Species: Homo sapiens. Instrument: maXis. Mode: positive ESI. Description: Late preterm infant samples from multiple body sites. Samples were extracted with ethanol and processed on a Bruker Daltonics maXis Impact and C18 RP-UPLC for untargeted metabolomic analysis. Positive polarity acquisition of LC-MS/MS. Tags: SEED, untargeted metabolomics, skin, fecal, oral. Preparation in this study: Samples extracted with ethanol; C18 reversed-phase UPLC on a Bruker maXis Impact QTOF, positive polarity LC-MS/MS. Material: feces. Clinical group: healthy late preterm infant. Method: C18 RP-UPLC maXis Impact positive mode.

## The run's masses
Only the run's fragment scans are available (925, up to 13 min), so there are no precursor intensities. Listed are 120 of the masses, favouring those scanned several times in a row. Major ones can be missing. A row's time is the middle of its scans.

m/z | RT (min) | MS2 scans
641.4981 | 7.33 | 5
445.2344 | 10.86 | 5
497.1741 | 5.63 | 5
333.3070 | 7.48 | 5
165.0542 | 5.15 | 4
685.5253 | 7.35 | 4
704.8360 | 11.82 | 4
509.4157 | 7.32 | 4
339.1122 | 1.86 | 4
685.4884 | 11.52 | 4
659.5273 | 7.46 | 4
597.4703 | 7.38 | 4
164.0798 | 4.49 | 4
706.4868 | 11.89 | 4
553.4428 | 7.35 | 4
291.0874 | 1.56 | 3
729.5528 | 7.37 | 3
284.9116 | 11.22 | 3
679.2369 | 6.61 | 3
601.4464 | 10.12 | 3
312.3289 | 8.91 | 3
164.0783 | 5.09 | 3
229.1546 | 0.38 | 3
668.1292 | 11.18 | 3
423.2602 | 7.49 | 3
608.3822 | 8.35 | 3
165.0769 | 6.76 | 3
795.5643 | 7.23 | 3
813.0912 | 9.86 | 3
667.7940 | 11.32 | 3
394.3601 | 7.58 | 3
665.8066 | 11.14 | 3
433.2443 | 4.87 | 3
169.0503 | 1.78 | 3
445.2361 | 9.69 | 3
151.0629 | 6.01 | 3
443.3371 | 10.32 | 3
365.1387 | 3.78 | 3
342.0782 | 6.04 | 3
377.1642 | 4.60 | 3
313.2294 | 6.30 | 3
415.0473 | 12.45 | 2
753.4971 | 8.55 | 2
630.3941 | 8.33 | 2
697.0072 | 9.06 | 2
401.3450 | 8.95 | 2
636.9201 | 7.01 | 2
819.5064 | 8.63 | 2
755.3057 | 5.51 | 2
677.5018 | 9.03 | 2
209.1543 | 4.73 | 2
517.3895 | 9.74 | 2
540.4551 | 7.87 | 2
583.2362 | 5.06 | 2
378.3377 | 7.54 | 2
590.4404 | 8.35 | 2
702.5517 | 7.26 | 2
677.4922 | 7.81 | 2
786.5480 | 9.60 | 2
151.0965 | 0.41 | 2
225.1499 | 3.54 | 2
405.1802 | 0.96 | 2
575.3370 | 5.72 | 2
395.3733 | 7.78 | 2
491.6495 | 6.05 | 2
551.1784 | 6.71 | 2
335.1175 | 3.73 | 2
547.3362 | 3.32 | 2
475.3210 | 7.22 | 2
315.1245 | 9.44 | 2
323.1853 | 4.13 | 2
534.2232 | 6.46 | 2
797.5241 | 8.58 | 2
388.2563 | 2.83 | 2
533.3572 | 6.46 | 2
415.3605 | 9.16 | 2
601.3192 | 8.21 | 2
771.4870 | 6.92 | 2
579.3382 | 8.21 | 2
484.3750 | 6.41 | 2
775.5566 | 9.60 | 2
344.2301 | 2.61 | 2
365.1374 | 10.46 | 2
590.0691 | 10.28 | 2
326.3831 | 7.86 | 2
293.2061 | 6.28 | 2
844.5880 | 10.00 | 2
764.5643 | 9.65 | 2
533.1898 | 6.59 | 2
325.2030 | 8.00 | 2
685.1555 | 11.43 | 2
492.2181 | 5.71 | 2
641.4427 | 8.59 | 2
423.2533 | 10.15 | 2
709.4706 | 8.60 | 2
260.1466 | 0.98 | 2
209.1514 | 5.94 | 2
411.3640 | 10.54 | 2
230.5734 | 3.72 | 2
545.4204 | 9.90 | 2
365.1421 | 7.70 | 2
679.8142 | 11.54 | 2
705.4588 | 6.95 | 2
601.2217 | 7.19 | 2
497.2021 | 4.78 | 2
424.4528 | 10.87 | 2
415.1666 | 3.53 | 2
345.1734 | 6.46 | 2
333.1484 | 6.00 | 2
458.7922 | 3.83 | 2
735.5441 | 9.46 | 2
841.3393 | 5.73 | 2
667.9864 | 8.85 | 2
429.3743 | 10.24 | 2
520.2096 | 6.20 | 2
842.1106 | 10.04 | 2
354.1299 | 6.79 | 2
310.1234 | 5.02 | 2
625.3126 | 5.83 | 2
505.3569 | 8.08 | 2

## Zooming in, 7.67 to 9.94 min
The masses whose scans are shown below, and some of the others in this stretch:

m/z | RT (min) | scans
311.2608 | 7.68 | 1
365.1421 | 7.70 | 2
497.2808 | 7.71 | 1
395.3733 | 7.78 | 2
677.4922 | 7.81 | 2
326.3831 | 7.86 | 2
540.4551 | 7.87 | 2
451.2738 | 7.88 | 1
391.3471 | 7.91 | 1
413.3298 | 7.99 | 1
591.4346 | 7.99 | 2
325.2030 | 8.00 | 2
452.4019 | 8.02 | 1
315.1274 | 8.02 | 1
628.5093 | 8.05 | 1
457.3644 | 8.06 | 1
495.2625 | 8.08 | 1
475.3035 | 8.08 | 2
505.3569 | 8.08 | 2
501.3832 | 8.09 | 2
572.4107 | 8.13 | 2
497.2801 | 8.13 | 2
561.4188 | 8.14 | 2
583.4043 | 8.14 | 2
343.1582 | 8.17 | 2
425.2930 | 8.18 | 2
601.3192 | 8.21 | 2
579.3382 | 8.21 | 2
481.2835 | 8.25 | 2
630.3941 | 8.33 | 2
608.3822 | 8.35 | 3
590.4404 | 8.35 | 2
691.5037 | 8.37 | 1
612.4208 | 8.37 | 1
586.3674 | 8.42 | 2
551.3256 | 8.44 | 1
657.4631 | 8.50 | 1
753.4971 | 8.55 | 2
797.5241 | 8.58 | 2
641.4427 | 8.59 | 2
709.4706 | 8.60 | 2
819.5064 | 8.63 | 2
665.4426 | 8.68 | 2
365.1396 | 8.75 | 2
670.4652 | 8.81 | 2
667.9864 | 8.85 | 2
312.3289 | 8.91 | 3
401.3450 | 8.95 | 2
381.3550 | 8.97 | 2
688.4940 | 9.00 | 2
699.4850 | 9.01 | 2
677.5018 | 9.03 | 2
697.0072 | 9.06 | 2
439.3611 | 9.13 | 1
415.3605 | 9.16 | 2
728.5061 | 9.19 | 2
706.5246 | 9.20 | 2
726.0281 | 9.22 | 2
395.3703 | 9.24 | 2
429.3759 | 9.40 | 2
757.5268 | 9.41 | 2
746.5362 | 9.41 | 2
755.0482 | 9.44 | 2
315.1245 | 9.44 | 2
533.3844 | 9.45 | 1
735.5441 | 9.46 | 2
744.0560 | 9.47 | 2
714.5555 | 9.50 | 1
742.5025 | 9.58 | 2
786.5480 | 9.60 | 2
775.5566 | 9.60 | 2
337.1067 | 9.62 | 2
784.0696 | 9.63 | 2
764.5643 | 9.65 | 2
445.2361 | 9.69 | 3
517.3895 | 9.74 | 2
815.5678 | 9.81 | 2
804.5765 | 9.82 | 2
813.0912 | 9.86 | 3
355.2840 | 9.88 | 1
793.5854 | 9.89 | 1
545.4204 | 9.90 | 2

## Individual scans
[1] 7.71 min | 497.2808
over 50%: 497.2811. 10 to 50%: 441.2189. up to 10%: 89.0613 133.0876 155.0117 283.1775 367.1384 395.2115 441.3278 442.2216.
Precursor loses C4H8 to 441.2189. Low-mass fragments fit 89.0613 C4H9O2+.

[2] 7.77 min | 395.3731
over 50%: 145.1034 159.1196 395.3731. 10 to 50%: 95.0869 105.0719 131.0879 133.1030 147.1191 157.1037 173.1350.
Low-mass fragments fit 133.1030 C10H13+, 95.0869 C7H11+.

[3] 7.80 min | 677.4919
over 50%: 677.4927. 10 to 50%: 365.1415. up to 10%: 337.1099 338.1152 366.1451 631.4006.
Formula candidates: C40H70O6P+, score 0.12.

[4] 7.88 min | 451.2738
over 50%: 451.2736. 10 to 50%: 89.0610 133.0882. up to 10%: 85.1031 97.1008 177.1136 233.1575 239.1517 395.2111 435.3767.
Precursor loses C4H8 to 395.2111. Low-mass fragments fit 97.1008 C7H13+, 89.0610 C4H9O2+.

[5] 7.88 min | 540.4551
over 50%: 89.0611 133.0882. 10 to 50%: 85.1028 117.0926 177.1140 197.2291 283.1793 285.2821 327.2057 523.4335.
Ion formula probably C29H58N5O4+. This spectrum alone may not be enough to confirm it. Confidence 0.57.
Peak formulas, by exact mass:
85.1028: C6H13+
117.0926: C6H13O2+
285.2821: C18H37O2+
327.2057: C15H27N4O4+

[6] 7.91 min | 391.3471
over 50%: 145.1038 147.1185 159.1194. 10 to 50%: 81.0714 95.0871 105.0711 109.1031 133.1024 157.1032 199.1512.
Low-mass fragments fit 147.1185 C11H15+, 133.1024 C10H13+, 105.0711 C8H9+, 95.0871 C7H11+, 81.0714 C6H9+.

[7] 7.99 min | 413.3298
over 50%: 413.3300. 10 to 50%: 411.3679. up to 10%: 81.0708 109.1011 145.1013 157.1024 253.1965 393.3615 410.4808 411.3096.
Low-mass fragments fit 157.1024 C12H13+, 81.0708 C6H9+.

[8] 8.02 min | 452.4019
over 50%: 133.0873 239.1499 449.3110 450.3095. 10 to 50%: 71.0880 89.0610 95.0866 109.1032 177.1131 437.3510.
Low-mass fragments fit 95.0866 C7H11+, 89.0610 C4H9O2+.

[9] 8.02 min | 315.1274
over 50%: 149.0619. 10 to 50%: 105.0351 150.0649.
Ion formula probably C18H19O5+. Much of the strong signal is not assigned to this ion.

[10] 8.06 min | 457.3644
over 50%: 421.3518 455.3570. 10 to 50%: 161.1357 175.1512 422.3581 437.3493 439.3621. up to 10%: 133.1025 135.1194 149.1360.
Low-mass fragments fit 133.1025 C10H13+.

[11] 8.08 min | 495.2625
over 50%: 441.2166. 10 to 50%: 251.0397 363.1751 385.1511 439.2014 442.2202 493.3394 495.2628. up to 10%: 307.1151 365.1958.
Ion formula probably C26H39O9+. This spectrum alone may not be enough to confirm it. Confidence 0.59.
Peak formulas, by exact mass:
251.0397: C8H11O9+
365.1958: C20H29O6+ (C6H10O3 lost)
385.1511: C18H25O9+ (C8H14 lost)
439.2014: C22H31O9+ (C4H8 lost)
441.2166: C22H33O9+ (C4H6 lost)
495.2628: C26H39O9+ (precursor)

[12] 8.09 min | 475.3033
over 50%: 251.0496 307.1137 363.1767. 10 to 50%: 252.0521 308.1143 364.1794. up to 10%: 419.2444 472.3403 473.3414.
Ion formula probably C28H44O4P+. A better scan would help confirm this. Much of the strong signal is not assigned to this ion.

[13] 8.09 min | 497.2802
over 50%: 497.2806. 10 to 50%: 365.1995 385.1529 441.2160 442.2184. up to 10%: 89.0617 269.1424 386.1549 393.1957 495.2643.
[M+Na]+ of C28H43O4P; best candidate, uncertain: bis(2,4-ditert-butylphenyl) hydrogen phosphate, CC(C)(C)c1ccc(OP(=O)(O)Oc2ccc(C(C)(C)C)cc2C(C)(C)C)c(C(C)(C)C)c1. This ion alone may not settle the call. Confidence 0.53.
Peak formulas, by exact mass:
385.1529: C20H27NaO4P+ (C8H16 lost)
441.2160: C24H35NaO4P+ (C4H8 lost)
497.2806: C28H43NaO4P+ (precursor)

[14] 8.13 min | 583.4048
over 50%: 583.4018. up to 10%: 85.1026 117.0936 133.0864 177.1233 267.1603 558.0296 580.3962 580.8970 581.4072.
Low-mass fragments fit 85.1026 C6H13+.

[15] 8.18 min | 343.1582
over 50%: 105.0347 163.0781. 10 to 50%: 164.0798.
Ion formula probably C20H23O5+. A better scan would help confirm this. Much of the strong signal is not assigned to this ion.

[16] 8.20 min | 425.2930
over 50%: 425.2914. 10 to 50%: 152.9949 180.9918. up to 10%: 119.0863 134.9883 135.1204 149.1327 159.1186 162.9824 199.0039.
Low-mass fragments fit 159.1186 C12H15+, 149.1327 C11H17+, 119.0863 C9H11+.

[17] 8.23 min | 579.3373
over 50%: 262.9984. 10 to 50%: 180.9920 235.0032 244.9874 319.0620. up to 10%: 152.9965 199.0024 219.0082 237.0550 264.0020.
Ion formula probably C28H52O10P+. A better scan would help confirm this.

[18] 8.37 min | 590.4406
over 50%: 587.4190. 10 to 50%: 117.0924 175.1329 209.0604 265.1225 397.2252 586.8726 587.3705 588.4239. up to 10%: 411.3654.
Low-mass fragments fit 117.0924 C6H13O2+.

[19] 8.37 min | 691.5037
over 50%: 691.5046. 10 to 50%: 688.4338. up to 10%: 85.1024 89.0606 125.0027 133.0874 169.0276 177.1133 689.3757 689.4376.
Low-mass fragments fit 89.0606 C4H9O2+, 85.1024 C6H13+.

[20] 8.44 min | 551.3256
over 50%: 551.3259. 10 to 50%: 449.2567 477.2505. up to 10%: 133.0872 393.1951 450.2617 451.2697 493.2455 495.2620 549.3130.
Precursor loses C4H8 to 495.2620. Low-mass fragments fit 133.0872 C6H13O3+.

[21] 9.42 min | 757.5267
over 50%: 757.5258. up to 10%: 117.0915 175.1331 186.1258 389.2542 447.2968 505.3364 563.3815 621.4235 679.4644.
Ion formula probably C42H75N2NaO6P+. This ion alone may not settle the call. Confidence 0.82.
Peak formulas, by exact mass:
117.0915: C6H13O2+
175.1331: C9H19O3+
186.1258: C11H17NNa+
389.2542: C17H39N2NaO4P+
505.3364: C23H51N2NaO6P+
757.5258: C42H75N2NaO6P+ (precursor)

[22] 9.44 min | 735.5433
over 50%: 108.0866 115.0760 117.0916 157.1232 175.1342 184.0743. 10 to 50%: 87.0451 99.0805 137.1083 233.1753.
Ion formula probably C42H76N2O6P+. A better scan would help confirm this. Confidence 0.85.
Peak formulas, by exact mass:
87.0451: C4H7O2+
99.0805: C6H11O+
115.0760: C6H11O2+
117.0916: C6H13O2+
157.1232: C9H17O2+
175.1342: C9H19O3+
184.0743: C5H15NO4P+

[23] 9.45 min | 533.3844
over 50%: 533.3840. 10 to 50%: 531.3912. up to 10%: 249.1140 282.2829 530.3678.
Ion formula probably C30H54NaO6+. This ion alone may not settle the call.

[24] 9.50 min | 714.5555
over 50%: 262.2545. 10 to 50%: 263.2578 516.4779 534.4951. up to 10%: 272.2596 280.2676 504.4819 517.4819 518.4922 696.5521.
A weak lead: HexCer 34:2;O3, C40H75NO9, [M+H]+. Confidence 0.51.
Peak formulas, by exact mass:
262.2545: C18H32N+
272.2596: C16H34NO2+
504.4819: C33H62NO2+
516.4779: C34H62NO2+ (C6H14O7 lost)
518.4922: C34H64NO2+ (C6H12O7 lost)

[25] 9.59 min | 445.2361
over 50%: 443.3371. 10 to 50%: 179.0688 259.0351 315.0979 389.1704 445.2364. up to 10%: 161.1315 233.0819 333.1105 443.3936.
Ion formula probably C20H39NaO7P+.

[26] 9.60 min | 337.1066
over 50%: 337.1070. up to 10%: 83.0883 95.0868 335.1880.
Ion formula probably C18H18NaO5+.

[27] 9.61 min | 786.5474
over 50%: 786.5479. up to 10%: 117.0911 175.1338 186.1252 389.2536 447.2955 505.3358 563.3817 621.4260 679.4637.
Probably PC O-36:6, C44H78NO7P, as [M+Na]+. This ion alone may not settle the call. Confidence 0.73.
Peak formulas, by exact mass:
117.0911: C6H13O2+
175.1338: C9H19O3+
186.1252: C11H17NNa+
786.5479: C44H78NNaO7P+ (precursor)

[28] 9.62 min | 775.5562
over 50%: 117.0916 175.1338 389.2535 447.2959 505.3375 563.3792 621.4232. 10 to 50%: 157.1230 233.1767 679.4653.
Not annotated.

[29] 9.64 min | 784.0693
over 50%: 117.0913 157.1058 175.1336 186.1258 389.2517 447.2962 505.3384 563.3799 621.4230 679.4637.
No confident match or formula.

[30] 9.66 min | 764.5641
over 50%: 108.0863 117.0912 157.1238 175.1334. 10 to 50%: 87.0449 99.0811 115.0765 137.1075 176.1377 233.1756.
Appears at about the same time as scan 27, and together they fit one molecule, C44H78NO7P, as [M+Na]+ there and [M+H]+ here. So this ion is probably C44H79NO7P+.
Peak formulas, by exact mass:
87.0449: C4H7O2+
99.0811: C6H11O+
115.0765: C6H11O2+
117.0912: C6H13O2+
157.1238: C9H17O2+
175.1334: C9H19O3+
233.1756: C12H25O4+

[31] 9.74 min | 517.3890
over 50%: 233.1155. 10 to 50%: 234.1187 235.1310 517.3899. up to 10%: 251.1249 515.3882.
C30H54NaO5+; most likely C30H54O5 as [M+Na]+. No structure assigned. Confidence 0.88.
Peak formulas, by exact mass:
233.1155: C12H18NaO3+
235.1310: C12H20NaO3+
251.1249: C12H20NaO4+

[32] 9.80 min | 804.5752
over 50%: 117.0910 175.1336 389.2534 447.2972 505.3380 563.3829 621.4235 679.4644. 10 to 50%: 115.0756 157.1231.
Not annotated.

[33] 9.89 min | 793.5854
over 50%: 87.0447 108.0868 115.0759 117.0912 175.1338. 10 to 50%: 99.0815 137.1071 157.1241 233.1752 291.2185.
Low-mass fragments fit 157.1241 C9H17O2+, 99.0815 C6H11O+, 87.0447 C4H7O2+.

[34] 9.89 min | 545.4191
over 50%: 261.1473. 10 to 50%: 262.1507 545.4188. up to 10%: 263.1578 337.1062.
Ion formula probably C32H58NaO5+. A better scan would help confirm this. Confidence 0.77.
Peak formulas, by exact mass:
261.1473: C14H22NaO3+
545.4188: C32H58NaO5+ (precursor)

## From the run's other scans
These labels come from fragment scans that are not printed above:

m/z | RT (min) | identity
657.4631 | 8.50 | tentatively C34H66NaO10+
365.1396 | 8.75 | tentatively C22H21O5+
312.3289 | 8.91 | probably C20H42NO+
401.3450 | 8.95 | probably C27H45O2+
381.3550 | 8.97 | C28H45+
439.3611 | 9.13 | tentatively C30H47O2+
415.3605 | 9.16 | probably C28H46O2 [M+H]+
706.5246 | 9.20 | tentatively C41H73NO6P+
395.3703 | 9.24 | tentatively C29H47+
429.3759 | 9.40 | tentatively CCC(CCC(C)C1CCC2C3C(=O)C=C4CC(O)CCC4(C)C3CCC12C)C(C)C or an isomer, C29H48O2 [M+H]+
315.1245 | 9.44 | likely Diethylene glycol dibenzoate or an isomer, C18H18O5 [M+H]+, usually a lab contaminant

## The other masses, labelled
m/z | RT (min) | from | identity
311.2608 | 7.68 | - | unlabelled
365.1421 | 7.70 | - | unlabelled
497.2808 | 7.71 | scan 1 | unlabelled
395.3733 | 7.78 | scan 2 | unlabelled
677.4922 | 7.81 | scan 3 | unlabelled
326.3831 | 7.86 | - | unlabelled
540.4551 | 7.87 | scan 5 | tentatively C29H58N5O4+
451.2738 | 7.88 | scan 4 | unlabelled
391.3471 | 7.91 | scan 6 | unlabelled
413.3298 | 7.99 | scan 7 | unlabelled
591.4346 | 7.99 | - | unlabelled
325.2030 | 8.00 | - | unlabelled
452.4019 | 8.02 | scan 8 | unlabelled
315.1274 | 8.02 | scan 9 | tentatively C18H19O5+ (the spectrum may be mixed)
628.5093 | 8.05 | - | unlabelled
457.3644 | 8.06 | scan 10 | unlabelled
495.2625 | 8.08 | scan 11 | tentatively C26H39O9+
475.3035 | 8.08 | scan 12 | tentatively C28H44O4P+ (the spectrum may be mixed)
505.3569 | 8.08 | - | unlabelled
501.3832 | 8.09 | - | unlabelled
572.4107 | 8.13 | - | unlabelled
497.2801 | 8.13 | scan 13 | tentatively bis(2,4-ditert-butylphenyl) hydrogen phosphate, C28H43O4P [M+Na]+, usually a lab contaminant
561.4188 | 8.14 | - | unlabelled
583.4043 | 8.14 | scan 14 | unlabelled
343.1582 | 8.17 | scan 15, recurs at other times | tentatively C20H23O5+ (the spectrum may be mixed) (perhaps background, or a peak's tail)
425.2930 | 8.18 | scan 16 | unlabelled
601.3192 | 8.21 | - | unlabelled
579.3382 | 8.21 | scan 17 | tentatively C28H52O10P+
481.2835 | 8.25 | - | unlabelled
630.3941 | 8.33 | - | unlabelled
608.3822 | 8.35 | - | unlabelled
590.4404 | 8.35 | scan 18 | unlabelled
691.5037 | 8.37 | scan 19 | unlabelled
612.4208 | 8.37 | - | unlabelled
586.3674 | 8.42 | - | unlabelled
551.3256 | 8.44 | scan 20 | unlabelled
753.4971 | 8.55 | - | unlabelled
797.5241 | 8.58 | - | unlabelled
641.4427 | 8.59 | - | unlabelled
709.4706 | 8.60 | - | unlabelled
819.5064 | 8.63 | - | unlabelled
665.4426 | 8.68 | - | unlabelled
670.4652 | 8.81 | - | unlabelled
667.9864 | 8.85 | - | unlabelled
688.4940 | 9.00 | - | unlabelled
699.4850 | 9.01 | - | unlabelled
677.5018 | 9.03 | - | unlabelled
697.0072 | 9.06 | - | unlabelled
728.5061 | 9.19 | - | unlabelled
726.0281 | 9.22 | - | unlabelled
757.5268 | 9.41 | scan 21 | tentatively C42H75N2NaO6P+
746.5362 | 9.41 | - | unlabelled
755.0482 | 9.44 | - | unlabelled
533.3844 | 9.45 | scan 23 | tentatively C30H54NaO6+
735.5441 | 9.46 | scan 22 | tentatively C42H76N2O6P+
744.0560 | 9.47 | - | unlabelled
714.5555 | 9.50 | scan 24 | tentatively HexCer 34:2;O3, C40H75NO9 [M+H]+
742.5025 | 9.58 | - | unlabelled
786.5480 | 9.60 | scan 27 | likely PC O-36:6, C44H78NO7P [M+Na]+
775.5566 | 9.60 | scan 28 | unlabelled
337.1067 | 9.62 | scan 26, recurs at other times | tentatively C18H18NaO5+ (perhaps background, or a peak's tail)
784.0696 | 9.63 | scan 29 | unlabelled
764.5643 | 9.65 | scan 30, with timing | probably [M+H]+ of the molecule that gives 786.5480 (likely PC O-36:6)
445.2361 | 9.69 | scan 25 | tentatively C20H39NaO7P+
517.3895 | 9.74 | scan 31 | probably C30H54O5 [M+Na]+
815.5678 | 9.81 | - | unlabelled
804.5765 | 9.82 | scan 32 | unlabelled
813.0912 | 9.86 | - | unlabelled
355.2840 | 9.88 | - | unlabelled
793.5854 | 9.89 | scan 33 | unlabelled
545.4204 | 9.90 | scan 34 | tentatively C32H58NaO5+

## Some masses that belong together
- At 9.60 min, 2 masses probably come from one molecule, likely PC O-36:6 (C44H78NO7P): 786.5480 [M+Na]+ and 764.5643 [M+H]+.